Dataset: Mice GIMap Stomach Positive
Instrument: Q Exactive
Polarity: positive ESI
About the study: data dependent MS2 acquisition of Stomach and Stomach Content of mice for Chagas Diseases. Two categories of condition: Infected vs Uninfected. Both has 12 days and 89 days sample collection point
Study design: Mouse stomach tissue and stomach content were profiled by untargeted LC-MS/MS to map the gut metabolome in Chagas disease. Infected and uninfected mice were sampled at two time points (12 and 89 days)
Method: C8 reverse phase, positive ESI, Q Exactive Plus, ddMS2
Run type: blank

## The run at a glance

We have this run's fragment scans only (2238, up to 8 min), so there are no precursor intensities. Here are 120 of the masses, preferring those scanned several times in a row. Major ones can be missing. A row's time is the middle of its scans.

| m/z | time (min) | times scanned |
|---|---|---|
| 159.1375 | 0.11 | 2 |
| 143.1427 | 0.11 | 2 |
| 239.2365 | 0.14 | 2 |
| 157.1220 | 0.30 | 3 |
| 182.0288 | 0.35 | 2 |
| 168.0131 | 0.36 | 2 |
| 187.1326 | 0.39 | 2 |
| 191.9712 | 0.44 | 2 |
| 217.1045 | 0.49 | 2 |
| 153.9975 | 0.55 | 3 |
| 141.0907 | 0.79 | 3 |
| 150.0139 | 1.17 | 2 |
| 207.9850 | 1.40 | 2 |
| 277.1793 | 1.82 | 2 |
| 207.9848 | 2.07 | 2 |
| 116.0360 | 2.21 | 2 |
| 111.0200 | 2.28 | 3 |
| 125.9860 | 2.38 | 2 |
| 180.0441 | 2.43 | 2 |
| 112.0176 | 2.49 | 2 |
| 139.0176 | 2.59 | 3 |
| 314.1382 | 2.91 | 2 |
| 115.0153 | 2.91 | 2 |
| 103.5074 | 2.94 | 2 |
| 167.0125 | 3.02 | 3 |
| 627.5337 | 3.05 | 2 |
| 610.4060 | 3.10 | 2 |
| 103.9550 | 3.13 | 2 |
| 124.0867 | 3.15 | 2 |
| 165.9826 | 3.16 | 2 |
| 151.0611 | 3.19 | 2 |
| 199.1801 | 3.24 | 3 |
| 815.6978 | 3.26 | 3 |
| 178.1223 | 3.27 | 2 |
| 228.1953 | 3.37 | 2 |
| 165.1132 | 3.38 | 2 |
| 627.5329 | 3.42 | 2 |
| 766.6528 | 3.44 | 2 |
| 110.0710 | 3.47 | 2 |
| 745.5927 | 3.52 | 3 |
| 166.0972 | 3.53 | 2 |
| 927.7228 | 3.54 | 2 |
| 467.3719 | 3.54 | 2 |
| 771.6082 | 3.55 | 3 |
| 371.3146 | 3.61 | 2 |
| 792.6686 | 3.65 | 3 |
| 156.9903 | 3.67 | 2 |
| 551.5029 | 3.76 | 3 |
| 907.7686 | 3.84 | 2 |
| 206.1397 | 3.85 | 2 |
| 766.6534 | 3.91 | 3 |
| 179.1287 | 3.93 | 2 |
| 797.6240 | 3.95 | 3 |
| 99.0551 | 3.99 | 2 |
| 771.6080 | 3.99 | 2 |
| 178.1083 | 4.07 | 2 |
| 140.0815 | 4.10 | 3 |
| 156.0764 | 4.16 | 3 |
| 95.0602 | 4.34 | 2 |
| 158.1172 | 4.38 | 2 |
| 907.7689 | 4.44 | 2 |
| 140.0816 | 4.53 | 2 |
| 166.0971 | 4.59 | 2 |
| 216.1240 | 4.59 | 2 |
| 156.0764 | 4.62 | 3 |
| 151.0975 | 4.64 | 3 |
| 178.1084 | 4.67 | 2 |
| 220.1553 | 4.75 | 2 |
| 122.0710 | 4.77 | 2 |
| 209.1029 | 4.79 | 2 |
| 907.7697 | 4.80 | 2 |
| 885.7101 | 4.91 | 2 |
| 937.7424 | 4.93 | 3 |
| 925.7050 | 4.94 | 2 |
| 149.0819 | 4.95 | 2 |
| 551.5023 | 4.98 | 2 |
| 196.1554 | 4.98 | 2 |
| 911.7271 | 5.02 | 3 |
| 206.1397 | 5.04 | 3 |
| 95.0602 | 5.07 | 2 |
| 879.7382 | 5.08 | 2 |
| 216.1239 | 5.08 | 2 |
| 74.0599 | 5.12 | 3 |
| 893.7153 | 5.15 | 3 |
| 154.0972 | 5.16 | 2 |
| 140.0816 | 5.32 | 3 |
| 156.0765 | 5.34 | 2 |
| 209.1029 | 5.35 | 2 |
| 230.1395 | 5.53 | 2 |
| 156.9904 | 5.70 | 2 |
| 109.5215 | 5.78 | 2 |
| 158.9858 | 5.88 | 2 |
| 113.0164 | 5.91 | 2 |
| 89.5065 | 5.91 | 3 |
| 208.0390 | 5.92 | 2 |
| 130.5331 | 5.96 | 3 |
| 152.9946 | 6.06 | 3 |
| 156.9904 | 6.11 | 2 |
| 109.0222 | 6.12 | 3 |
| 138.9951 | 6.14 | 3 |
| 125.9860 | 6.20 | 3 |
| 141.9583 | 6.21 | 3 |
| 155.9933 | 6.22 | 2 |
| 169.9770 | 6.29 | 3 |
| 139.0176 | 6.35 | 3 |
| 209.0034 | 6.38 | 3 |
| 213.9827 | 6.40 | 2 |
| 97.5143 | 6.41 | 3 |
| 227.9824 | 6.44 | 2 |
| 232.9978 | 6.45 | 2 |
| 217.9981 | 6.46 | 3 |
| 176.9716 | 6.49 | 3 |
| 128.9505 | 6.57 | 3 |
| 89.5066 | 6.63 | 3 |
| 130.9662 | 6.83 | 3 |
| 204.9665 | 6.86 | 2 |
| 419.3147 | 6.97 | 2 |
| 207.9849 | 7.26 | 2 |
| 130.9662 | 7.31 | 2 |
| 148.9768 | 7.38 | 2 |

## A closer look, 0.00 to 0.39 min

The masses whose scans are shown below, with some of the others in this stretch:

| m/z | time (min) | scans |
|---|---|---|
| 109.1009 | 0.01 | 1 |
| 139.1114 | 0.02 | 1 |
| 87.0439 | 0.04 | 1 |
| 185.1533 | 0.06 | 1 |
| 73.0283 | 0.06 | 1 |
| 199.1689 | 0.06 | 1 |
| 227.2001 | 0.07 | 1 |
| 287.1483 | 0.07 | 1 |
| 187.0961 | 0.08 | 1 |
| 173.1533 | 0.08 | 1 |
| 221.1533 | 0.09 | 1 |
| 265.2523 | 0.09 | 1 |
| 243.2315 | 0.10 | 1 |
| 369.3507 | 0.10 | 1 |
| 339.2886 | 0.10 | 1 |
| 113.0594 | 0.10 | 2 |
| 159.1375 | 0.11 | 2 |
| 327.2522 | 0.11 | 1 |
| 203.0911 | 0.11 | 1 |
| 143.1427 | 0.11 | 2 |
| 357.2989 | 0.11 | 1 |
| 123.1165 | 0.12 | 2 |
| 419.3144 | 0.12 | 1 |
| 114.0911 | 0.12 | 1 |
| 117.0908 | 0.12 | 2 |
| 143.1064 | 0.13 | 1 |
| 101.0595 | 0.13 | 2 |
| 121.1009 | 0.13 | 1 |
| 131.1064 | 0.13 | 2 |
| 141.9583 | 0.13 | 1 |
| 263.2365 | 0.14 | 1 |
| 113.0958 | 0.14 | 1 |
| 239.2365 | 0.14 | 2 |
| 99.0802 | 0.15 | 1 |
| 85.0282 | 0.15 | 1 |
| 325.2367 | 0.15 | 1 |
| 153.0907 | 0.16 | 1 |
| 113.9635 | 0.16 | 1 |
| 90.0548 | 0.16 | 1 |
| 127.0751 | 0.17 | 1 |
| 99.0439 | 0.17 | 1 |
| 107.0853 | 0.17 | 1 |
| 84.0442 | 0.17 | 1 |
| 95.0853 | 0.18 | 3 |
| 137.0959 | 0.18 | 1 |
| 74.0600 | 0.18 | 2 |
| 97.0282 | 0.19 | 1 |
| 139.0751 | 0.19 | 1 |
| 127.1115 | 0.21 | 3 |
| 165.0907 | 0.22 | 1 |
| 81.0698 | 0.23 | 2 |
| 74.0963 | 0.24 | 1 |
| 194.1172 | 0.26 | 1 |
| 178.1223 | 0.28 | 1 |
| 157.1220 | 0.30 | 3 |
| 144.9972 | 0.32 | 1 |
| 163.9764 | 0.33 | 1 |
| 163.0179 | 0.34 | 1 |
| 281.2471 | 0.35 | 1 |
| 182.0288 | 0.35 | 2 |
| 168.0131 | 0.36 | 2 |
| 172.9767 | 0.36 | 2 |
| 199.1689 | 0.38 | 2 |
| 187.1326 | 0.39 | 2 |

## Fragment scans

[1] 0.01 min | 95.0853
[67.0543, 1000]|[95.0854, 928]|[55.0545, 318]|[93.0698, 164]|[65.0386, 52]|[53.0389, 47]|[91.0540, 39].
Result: Ion formula C7H11+; adduct and structure open.
Peak assignments: 53.0389 = C4H5+ (loss of C3H6) | 55.0545 = C4H7+ (loss of C3H4) | 65.0386 = C5H5+ (loss of C2H6) | 67.0543 = C5H7+ (loss of C2H4) | 95.0854 = C7H11+ (precursor)

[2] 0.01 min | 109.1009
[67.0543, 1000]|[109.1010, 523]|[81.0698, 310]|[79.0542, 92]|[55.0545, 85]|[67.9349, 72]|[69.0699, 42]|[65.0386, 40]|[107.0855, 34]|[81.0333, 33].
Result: Ion formula C8H13+; adduct and structure open.
Peak assignments: 55.0545 = C4H7+ (loss of C4H6) | 65.0386 = C5H5+ (loss of C3H8) | 67.0543 = C5H7+ (loss of C3H6) | 69.0699 = C5H9+ (loss of C3H4) | 79.0542 = C6H7+ (loss of C2H6) | 81.0698 = C6H9+ (loss of C2H4) | 109.1010 = C8H13+ (precursor)

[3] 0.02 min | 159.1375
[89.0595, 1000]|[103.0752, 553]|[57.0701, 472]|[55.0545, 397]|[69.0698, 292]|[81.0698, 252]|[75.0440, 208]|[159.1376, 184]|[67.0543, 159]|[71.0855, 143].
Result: C9H19O2+; most likely C9H18O2 as [M+H]+. No structure assigned.
Chance of each structure for C9H18O2 [M+H]+: 0.11 Perlargonic acid, CCCCCCCCC(=O)O | 0.09 7-methyloctanoic acid, CC(C)CCCCCC(=O)O | 0.04 4-Methyl-octanoic Acid, CCCCC(C)CCC(=O)O | 0.76 none of these
Peak assignments: 55.0545 = C4H7+ (loss of C5H12O2) | 57.0701 = C4H9+ (loss of C5H10O2) | 67.0543 = C5H7+ | 69.0698 = C5H9+ (loss of C4H10O2) | 71.0855 = C5H11+ (loss of C4H8O2) | 75.0440 = C3H7O2+ (loss of C6H12) | 81.0698 = C6H9+ | 103.0752 = C5H11O2+ (loss of C4H8) | 159.1376 = C9H19O2+ (precursor)

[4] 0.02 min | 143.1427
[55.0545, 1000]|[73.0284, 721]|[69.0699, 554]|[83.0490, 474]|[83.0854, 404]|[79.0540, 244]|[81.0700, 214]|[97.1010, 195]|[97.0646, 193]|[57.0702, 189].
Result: C9H19O+; most likely C9H18O as [M+H]+. No structure assigned.
Peak assignments: 55.0545 = C4H7+ (loss of C5H12O) | 57.0702 = C4H9+ (loss of C5H10O) | 69.0699 = C5H9+ (loss of C4H10O) | 81.0700 = C6H9+ | 83.0854 = C6H11+ (loss of C3H8O) | 97.1010 = C7H13+ (loss of C2H6O)

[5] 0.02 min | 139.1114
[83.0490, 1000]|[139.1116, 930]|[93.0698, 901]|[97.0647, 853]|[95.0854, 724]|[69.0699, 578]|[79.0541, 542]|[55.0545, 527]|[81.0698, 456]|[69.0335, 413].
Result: Ion formula C9H15O+; adduct and structure open.
Peak assignments: 55.0545 = C4H7+ (loss of C5H8O) | 69.0335 = C4H5O+ (loss of C5H10) | 69.0699 = C5H9+ (loss of C4H6O) | 79.0541 = C6H7+ (loss of C3H8O) | 81.0698 = C6H9+ (loss of C3H6O) | 83.0490 = C5H7O+ (loss of C4H8) | 93.0698 = C7H9+ (loss of C2H6O) | 95.0854 = C7H11+ (loss of C2H4O) | 97.0647 = C6H9O+ (loss of C3H6) | 139.1116 = C9H15O+ (precursor)

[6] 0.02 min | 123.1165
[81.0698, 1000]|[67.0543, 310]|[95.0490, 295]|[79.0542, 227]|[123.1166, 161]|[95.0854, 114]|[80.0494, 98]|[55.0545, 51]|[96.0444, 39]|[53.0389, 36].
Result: Ion formula C9H15+; adduct and structure open.
Peak assignments: 55.0545 = C4H7+ (loss of C5H8) | 67.0543 = C5H7+ (loss of C4H8) | 79.0542 = C6H7+ (loss of C3H8) | 81.0698 = C6H9+ (loss of C3H6) | 95.0854 = C7H11+ (loss of C2H4) | 123.1166 = C9H15+ (precursor)

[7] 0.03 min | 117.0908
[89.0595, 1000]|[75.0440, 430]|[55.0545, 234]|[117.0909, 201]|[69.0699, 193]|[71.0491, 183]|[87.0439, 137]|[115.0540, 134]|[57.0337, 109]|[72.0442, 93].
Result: C6H13O2+; most likely C6H12O2 as [M+H]+. No structure assigned.
Chance of each structure for C6H12O2 [M+H]+: 0.36 hexanoate, CCCCCC(=O)O | 0.11 2-Methylvaleric Acid, CCCC(C)C(=O)O | 0.05 4-Methylvaleric acid, CC(C)CCC(=O)O | 0.04 2-ethylbutyric acid, CCC(CC)C(=O)O | 0.44 none of these
Peak assignments: 55.0545 = C4H7+ (loss of C2H6O2) | 57.0337 = C3H5O+ (loss of C3H8O) | 69.0699 = C5H9+ (loss of CH4O2) | 71.0491 = C4H7O+ (loss of C2H6O) | 75.0440 = C3H7O2+ (loss of C3H6) | 87.0439 = C4H7O2+ (loss of C2H6) | 89.0595 = C4H9O2+ (loss of C2H4) | 117.0909 = C6H13O2+ (precursor)

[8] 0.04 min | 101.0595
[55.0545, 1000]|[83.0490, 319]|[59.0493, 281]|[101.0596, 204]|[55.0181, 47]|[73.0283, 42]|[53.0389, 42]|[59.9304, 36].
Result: Ion formula C5H9O2+; adduct and structure open. Class: Lactones. May be an in-source fragment.
Peak assignments: 53.0389 = C4H5+ (loss of CH4O2) | 55.0181 = C3H3O+ (loss of C2H6O) | 55.0545 = C4H7+ (loss of CH2O2) | 59.0493 = C3H7O+ (loss of C2H2O) | 73.0283 = C3H5O2+ (loss of C2H4) | 83.0490 = C5H7O+ (loss of H2O) | 101.0596 = C5H9O2+ (precursor)

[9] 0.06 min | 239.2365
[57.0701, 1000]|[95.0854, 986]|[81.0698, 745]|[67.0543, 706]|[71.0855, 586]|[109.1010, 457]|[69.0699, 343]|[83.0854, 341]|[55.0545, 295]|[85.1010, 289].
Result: Ion formula C16H31O+; adduct and structure open. Class: Fatty Acyls.
Peak assignments: 55.0545 = C4H7+ (loss of C12H24O) | 57.0701 = C4H9+ (loss of C12H22O) | 67.0543 = C5H7+ (loss of C11H24O) | 69.0699 = C5H9+ (loss of C11H22O) | 71.0855 = C5H11+ (loss of C11H20O) | 81.0698 = C6H9+ (loss of C10H22O) | 83.0854 = C6H11+ (loss of C10H20O) | 85.1010 = C6H13+ (loss of C10H18O) | 95.0854 = C7H11+ (loss of C9H20O) | 109.1010 = C8H13+ (loss of C8H18O)

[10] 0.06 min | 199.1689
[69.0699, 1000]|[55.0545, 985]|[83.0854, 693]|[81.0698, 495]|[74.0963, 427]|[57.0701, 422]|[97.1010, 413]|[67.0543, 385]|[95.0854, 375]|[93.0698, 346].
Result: C12H23O2+; most likely C12H22O2 as [M+H]+. No structure assigned.
Peak assignments: 55.0545 = C4H7+ (loss of C8H16O2) | 57.0701 = C4H9+ (loss of C8H14O2) | 67.0543 = C5H7+ (loss of C7H16O2) | 69.0699 = C5H9+ (loss of C7H14O2) | 81.0698 = C6H9+ (loss of C6H14O2) | 83.0854 = C6H11+ (loss of C6H12O2) | 93.0698 = C7H9+ | 95.0854 = C7H11+ (loss of C5H12O2) | 97.1010 = C7H13+ (loss of C5H10O2)

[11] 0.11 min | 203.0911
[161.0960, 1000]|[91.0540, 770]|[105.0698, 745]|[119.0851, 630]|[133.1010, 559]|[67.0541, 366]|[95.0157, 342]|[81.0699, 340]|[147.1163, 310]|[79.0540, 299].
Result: Best ion formula, uncertain: C9H15O5+.
Peak assignments: 67.0541 = C5H7+ (loss of C4H8O5) | 79.0540 = C6H7+ (loss of C3H8O5) | 81.0699 = C6H9+ (loss of C3H6O5) | 91.0540 = C7H7+ | 105.0698 = C8H9+

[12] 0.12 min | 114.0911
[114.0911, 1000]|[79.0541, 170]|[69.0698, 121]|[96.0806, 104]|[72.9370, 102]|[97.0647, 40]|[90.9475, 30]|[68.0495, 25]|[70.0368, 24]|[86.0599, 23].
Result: Ion formula C6H12NO+; adduct and structure open.
Peak assignments: 68.0495 = C4H6N+ (loss of C2H6O) | 69.0698 = C5H9+ (loss of CH3NO) | 79.0541 = C6H7+ (loss of H2O + NH3) | 86.0599 = C4H8NO+ (loss of C2H4) | 96.0806 = C6H10N+ (loss of H2O) | 97.0647 = C6H9O+ (loss of NH3) | 114.0911 = C6H12NO+ (precursor)

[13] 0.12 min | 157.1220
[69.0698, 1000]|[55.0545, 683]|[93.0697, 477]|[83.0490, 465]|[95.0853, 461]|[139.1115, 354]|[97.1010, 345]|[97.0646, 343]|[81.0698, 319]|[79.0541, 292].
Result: C9H17O2+; most likely C9H16O2 as [M+H]+. No structure assigned. Class: Lactones.
Chance of each structure for C9H16O2 [M+H]+: 0.07 Hept-trans-2-en-1-yl acetate, CCCCC=CCOC(C)=O | 0.06 hex-2-en-1-yl propanoate, CCCC=CCOC(=O)CC | 0.04 Delta-nonalactone, CCCCC1CCCC(=O)O1 | 0.03 Allyl hexanoate, C=CCOC(=O)CCCCC | 0.80 none of these
Peak assignments: 55.0545 = C4H7+ (loss of C5H10O2) | 69.0698 = C5H9+ (loss of C4H8O2) | 79.0541 = C6H7+ | 81.0698 = C6H9+ (loss of C3H8O2) | 83.0490 = C5H7O+ (loss of C4H10O) | 93.0697 = C7H9+ | 95.0853 = C7H11+ (loss of C2H6O2) | 97.0646 = C6H9O+ (loss of C3H8O) | 97.1010 = C7H13+ (loss of C2H4O2) | 139.1115 = C9H15O+ (loss of H2O)

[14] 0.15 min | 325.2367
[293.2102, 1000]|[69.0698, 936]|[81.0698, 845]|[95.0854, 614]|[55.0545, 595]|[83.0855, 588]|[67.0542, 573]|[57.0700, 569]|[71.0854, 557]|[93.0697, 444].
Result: A weak lead: FA 18:3;O2 methyl ester, C19H32O4, [M+H]+.
Peak assignments: 55.0545 = C4H7+ | 57.0700 = C4H9+ | 67.0542 = C5H7+ | 69.0698 = C5H9+ | 71.0854 = C5H11+ | 81.0698 = C6H9+ | 83.0855 = C6H11+ | 93.0697 = C7H9+ | 95.0854 = C7H11+ | 293.2102 = C18H29O3+ (loss of CH4O)

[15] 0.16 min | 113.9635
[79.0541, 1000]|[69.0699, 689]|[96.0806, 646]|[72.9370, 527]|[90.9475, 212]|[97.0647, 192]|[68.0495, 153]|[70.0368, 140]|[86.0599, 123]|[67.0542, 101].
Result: Reads as iron adduct ion (FeC2H4NO+).

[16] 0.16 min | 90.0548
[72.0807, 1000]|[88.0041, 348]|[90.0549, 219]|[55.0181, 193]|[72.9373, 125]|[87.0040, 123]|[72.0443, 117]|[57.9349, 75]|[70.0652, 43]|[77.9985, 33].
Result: C3H8NO2+; most likely C3H7NO2 as [M+H]+. No structure assigned. Much of the strong signal is not assigned to this ion.

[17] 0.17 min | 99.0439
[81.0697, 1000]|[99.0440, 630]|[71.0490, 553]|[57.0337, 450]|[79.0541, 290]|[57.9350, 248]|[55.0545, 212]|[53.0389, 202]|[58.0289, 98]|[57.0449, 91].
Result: Ion formula C5H7O2+; adduct and structure open. This scan alone may not settle the call.

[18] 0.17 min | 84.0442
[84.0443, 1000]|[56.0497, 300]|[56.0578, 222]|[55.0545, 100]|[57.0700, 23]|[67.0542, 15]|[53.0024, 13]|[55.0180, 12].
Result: C4H6NO+; most likely C4H5NO as [M+H]+. No structure assigned.

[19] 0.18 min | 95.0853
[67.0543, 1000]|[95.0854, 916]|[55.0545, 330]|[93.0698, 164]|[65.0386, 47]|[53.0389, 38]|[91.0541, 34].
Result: Ion formula C7H11+; adduct and structure open.
Peak assignments: 55.0545 = C4H7+ (loss of C3H4) | 65.0386 = C5H5+ (loss of C2H6) | 67.0543 = C5H7+ (loss of C2H4) | 95.0854 = C7H11+ (precursor)

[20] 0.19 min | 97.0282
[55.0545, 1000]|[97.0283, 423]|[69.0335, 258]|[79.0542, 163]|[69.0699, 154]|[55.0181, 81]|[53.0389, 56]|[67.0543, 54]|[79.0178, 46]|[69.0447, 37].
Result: Ion formula C5H5O2+; adduct and structure open. May be an in-source fragment. Much of the strong signal is not assigned to this ion.

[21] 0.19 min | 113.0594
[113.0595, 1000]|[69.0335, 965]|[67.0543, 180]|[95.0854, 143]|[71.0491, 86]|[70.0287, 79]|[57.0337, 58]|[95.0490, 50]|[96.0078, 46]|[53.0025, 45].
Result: Ion formula C6H9O2+; adduct and structure open.
Peak assignments: 53.0025 = C3HO+ (loss of C3H8O) | 57.0337 = C3H5O+ (loss of C3H4O) | 67.0543 = C5H7+ (loss of CH2O2) | 69.0335 = C4H5O+ (loss of C2H4O) | 71.0491 = C4H7O+ (loss of C2H2O) | 95.0490 = C6H7O+ (loss of H2O) | 113.0595 = C6H9O2+ (precursor)

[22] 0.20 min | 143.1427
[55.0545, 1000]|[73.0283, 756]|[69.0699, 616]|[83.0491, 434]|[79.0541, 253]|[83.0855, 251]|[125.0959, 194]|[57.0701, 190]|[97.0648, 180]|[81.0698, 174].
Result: C9H19O+; most likely C9H18O as [M+H]+. No structure assigned.
Peak assignments: 55.0545 = C4H7+ (loss of C5H12O) | 57.0701 = C4H9+ (loss of C5H10O) | 69.0699 = C5H9+ (loss of C4H10O) | 81.0698 = C6H9+ | 83.0855 = C6H11+ (loss of C3H8O)

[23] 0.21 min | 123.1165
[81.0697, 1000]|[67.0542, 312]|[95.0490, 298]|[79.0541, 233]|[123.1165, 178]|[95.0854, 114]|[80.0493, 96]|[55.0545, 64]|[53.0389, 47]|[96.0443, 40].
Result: Ion formula C9H15+; adduct and structure open.
Peak assignments: 53.0389 = C4H5+ (loss of C5H10) | 55.0545 = C4H7+ (loss of C5H8) | 67.0542 = C5H7+ (loss of C4H8) | 79.0541 = C6H7+ (loss of C3H8) | 81.0697 = C6H9+ (loss of C3H6) | 95.0854 = C7H11+ (loss of C2H4) | 123.1165 = C9H15+ (precursor)

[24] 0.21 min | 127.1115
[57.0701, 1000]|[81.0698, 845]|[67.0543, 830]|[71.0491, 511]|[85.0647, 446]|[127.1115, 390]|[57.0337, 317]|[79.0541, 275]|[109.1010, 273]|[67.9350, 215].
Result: C8H15O+; most likely C8H14O as [M+H]+. No structure assigned.
Chance of each structure for C8H14O [M+H]+: 0.27 Oct-1-en-3-one, C=CC(=O)CCCCC | 0.05 3-ethenylhex-1-en-3-ol, C=CC(O)(C=C)CCC | 0.04 octa-1,5-dien-4-ol, C=CCC(O)C=CCC | 0.04 4-methylhepta-1,6-dien-4-ol, C=CCC(C)(O)CC=C | 0.60 none of these
Peak assignments: 57.0337 = C3H5O+ (loss of C5H10) | 57.0701 = C4H9+ (loss of C4H6O) | 67.0543 = C5H7+ (loss of C3H8O) | 71.0491 = C4H7O+ (loss of C4H8) | 79.0541 = C6H7+ | 81.0698 = C6H9+ (loss of C2H6O) | 85.0647 = C5H9O+ (loss of C3H6) | 109.1010 = C8H13+ (loss of H2O) | 127.1115 = C8H15O+ (precursor)

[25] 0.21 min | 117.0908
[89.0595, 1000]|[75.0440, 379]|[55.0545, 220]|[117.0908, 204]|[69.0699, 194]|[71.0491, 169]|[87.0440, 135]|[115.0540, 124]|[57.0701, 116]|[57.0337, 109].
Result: C6H13O2+; most likely C6H12O2 as [M+H]+. No structure assigned.
Chance of each structure for C6H12O2 [M+H]+: 0.36 hexanoate, CCCCCC(=O)O | 0.11 2-Methylvaleric Acid, CCCC(C)C(=O)O | 0.05 4-Methylvaleric acid, CC(C)CCC(=O)O | 0.04 2-ethylbutyric acid, CCC(CC)C(=O)O | 0.44 none of these
Peak assignments: 55.0545 = C4H7+ (loss of C2H6O2) | 57.0337 = C3H5O+ (loss of C3H8O) | 57.0701 = C4H9+ (loss of C2H4O2) | 69.0699 = C5H9+ (loss of CH4O2) | 71.0491 = C4H7O+ (loss of C2H6O) | 75.0440 = C3H7O2+ (loss of C3H6) | 87.0440 = C4H7O2+ (loss of C2H6) | 89.0595 = C4H9O2+ (loss of C2H4) | 117.0908 = C6H13O2+ (precursor)

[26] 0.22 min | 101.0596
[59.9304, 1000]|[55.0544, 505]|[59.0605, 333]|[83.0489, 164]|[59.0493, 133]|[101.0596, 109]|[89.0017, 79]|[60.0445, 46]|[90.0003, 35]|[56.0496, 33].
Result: Ion formula C5H9O2+; adduct and structure open. This scan alone may not settle the call. Much of the strong signal is not assigned to this ion.

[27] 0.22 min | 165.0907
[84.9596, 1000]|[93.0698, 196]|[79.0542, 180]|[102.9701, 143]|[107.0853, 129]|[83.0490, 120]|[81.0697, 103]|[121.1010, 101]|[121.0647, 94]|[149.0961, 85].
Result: C10H13O2+; most likely C10H12O2 as [M+H]+. No structure assigned. Much of the strong signal is not assigned to this ion.

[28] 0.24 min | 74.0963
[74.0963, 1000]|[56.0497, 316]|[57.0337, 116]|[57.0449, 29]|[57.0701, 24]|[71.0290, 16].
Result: Best ion formula, uncertain: C4H12N+.

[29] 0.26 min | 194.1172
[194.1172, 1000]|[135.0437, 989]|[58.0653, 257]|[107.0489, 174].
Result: [M]+ of C11H16NO2; a weak lead is (4-carboxyphenyl)methyl-trimethylazanium, C[N+](C)(C)Cc1ccc(C(=O)O)cc1 or something close to it.
Chance of each structure for C11H16NO2 [M]+: 0.35 (4-carboxyphenyl)methyl-trimethylazanium, C[N+](C)(C)Cc1ccc(C(=O)O)cc1 | 0.06 (3-carboxyphenyl)methyl-trimethylazanium, C[N+](C)(C)Cc1cccc(C(=O)O)c1 | 0.59 none of these
Peak assignments: 58.0653 = C3H8N+ (loss of C8H8O2) | 107.0489 = C7H7O+ (loss of C4H9NO) | 135.0437 = C8H7O2+ (loss of C3H9N) | 194.1172 = C11H16NO2+ (precursor)

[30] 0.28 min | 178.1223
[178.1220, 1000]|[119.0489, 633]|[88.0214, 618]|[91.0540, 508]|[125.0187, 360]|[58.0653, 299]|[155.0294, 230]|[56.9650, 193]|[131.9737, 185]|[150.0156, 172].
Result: C11H16NO+; most likely C11H15NO as [M+H]+. No structure assigned.

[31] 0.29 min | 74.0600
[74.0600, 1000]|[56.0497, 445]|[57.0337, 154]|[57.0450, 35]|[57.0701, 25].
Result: [M+H]+ of C3H7NO; best candidate, uncertain: Aminoacetone, CC(=O)CN.
Chance of each structure for C3H7NO [M+H]+: 0.52 Aminoacetone, CC(=O)CN | 0.48 none of these
Peak assignments: 56.0497 = C3H6N+ (loss of H2O) | 57.0337 = C3H5O+ (loss of NH3) | 74.0600 = C3H8NO+ (precursor)

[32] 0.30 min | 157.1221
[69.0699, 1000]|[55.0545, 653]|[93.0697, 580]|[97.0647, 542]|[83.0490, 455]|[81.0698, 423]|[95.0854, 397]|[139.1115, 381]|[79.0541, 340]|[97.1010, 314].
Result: C9H17O2+; most likely C9H16O2 as [M+H]+. No structure assigned. Class: Lactones.
Chance of each structure for C9H16O2 [M+H]+: 0.07 Hept-trans-2-en-1-yl acetate, CCCCC=CCOC(C)=O | 0.06 hex-2-en-1-yl propanoate, CCCC=CCOC(=O)CC | 0.04 Delta-nonalactone, CCCCC1CCCC(=O)O1 | 0.03 Allyl hexanoate, C=CCOC(=O)CCCCC | 0.80 none of these
Peak assignments: 55.0545 = C4H7+ (loss of C5H10O2) | 69.0699 = C5H9+ (loss of C4H8O2) | 79.0541 = C6H7+ | 81.0698 = C6H9+ (loss of C3H8O2) | 83.0490 = C5H7O+ (loss of C4H10O) | 93.0697 = C7H9+ | 95.0854 = C7H11+ (loss of C2H6O2) | 97.0647 = C6H9O+ (loss of C3H8O) | 97.1010 = C7H13+ (loss of C2H4O2) | 139.1115 = C9H15O+ (loss of H2O)

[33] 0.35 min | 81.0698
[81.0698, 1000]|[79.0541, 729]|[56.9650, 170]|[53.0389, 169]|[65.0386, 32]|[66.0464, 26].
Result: Ion formula C6H9+; adduct and structure open.

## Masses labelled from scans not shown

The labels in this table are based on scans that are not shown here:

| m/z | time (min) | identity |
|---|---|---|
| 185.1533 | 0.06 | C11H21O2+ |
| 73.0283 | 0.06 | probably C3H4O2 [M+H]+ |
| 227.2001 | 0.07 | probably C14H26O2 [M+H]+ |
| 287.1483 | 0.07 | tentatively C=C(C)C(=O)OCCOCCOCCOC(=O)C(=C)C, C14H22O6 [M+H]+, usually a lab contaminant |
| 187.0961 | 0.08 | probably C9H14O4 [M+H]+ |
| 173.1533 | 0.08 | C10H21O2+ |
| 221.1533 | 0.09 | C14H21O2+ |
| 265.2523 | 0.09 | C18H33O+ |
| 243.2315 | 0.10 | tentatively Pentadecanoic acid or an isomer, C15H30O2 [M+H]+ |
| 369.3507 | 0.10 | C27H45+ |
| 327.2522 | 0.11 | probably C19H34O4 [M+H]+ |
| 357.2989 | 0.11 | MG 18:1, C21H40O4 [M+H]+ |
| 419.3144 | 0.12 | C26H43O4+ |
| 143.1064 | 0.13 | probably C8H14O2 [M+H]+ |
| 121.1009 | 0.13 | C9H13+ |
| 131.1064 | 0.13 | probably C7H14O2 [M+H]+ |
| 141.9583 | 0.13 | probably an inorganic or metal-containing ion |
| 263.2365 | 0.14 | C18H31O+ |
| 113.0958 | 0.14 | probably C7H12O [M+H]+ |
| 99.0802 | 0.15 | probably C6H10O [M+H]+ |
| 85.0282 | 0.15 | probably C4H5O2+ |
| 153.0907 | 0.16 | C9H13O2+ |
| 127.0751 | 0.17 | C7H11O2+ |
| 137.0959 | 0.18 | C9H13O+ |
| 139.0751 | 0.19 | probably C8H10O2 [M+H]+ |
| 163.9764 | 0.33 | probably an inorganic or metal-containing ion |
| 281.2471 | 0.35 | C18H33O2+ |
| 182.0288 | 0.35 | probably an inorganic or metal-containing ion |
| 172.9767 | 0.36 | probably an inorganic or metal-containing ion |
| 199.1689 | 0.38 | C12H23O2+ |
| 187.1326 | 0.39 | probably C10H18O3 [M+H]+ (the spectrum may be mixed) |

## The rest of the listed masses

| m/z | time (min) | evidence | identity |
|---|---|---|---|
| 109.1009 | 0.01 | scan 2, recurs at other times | C8H13+ (perhaps background, or a peak's tail) |
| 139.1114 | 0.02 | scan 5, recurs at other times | C9H15O+ (perhaps background, or a peak's tail) |
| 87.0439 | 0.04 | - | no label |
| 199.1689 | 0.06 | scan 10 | probably C12H22O2 [M+H]+ |
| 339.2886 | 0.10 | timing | probably [M+H-H2O]+ of the molecule that gives 357.2989 (MG 18:1) |
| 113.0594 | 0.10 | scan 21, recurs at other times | C6H9O2+ (perhaps background, or a peak's tail) |
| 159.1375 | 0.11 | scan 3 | probably C9H18O2 [M+H]+ |
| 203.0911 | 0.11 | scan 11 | tentatively C9H15O5+ |
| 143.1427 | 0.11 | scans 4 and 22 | probably C9H18O [M+H]+ |
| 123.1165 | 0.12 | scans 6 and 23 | C9H15+ |
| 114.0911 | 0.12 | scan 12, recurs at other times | C6H12NO+ (perhaps background, or a peak's tail) |
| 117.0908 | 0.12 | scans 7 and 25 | probably C6H12O2 [M+H]+ |
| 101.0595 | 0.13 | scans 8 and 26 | C5H9O2+ |
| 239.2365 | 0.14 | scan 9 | C16H31O+ |
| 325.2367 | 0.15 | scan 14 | tentatively FA 18:3;O2 methyl ester, C19H32O4 [M+H]+ |
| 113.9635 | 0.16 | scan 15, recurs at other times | probably an iron adduct ion (perhaps background, or a peak's tail) |
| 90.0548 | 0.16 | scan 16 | probably C3H7NO2 [M+H]+ (the spectrum may be mixed) |
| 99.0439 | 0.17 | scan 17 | probably C5H7O2+ |
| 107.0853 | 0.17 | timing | probably [M+H-2H2O]+ of the molecule that gives 143.1064 (C8H14O2) |
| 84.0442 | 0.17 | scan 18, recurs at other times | probably C4H5NO [M+H]+ (perhaps background, or a peak's tail) |
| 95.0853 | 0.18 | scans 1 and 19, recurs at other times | C7H11+ (perhaps background, or a peak's tail) |
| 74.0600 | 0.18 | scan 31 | tentatively Aminoacetone, C3H7NO [M+H]+ |
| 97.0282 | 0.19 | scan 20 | probably C5H5O2+ (the spectrum may be mixed) |
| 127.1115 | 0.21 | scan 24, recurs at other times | probably C8H14O [M+H]+ (perhaps background, or a peak's tail) |
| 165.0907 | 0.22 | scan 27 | probably C10H12O2 [M+H]+ (the spectrum may be mixed) |
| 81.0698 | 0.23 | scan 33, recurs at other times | probably C6H9+ (perhaps background, or a peak's tail) |
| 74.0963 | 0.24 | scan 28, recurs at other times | tentatively C4H12N+ (perhaps background, or a peak's tail) |
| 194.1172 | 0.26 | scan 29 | tentatively (4-carboxyphenyl)methyl-trimethylazanium or an isomer, C11H16NO2 [M]+, usually a lab contaminant |
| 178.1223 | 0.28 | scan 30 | probably C11H15NO [M+H]+ |
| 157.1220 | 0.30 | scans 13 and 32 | probably C9H16O2 [M+H]+ |
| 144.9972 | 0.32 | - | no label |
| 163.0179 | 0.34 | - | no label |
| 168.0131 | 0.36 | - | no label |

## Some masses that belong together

- At 0.11 min, 2 masses probably come from one molecule, MG 18:1 (C21H40O4): 357.2989 [M+H]+ and 339.2886 [M+H-H2O]+.
- At 0.13 min, 2 masses probably come from one molecule, C8H14O2: 143.1064 [M+H]+ and 107.0853 [M+H-2H2O]+.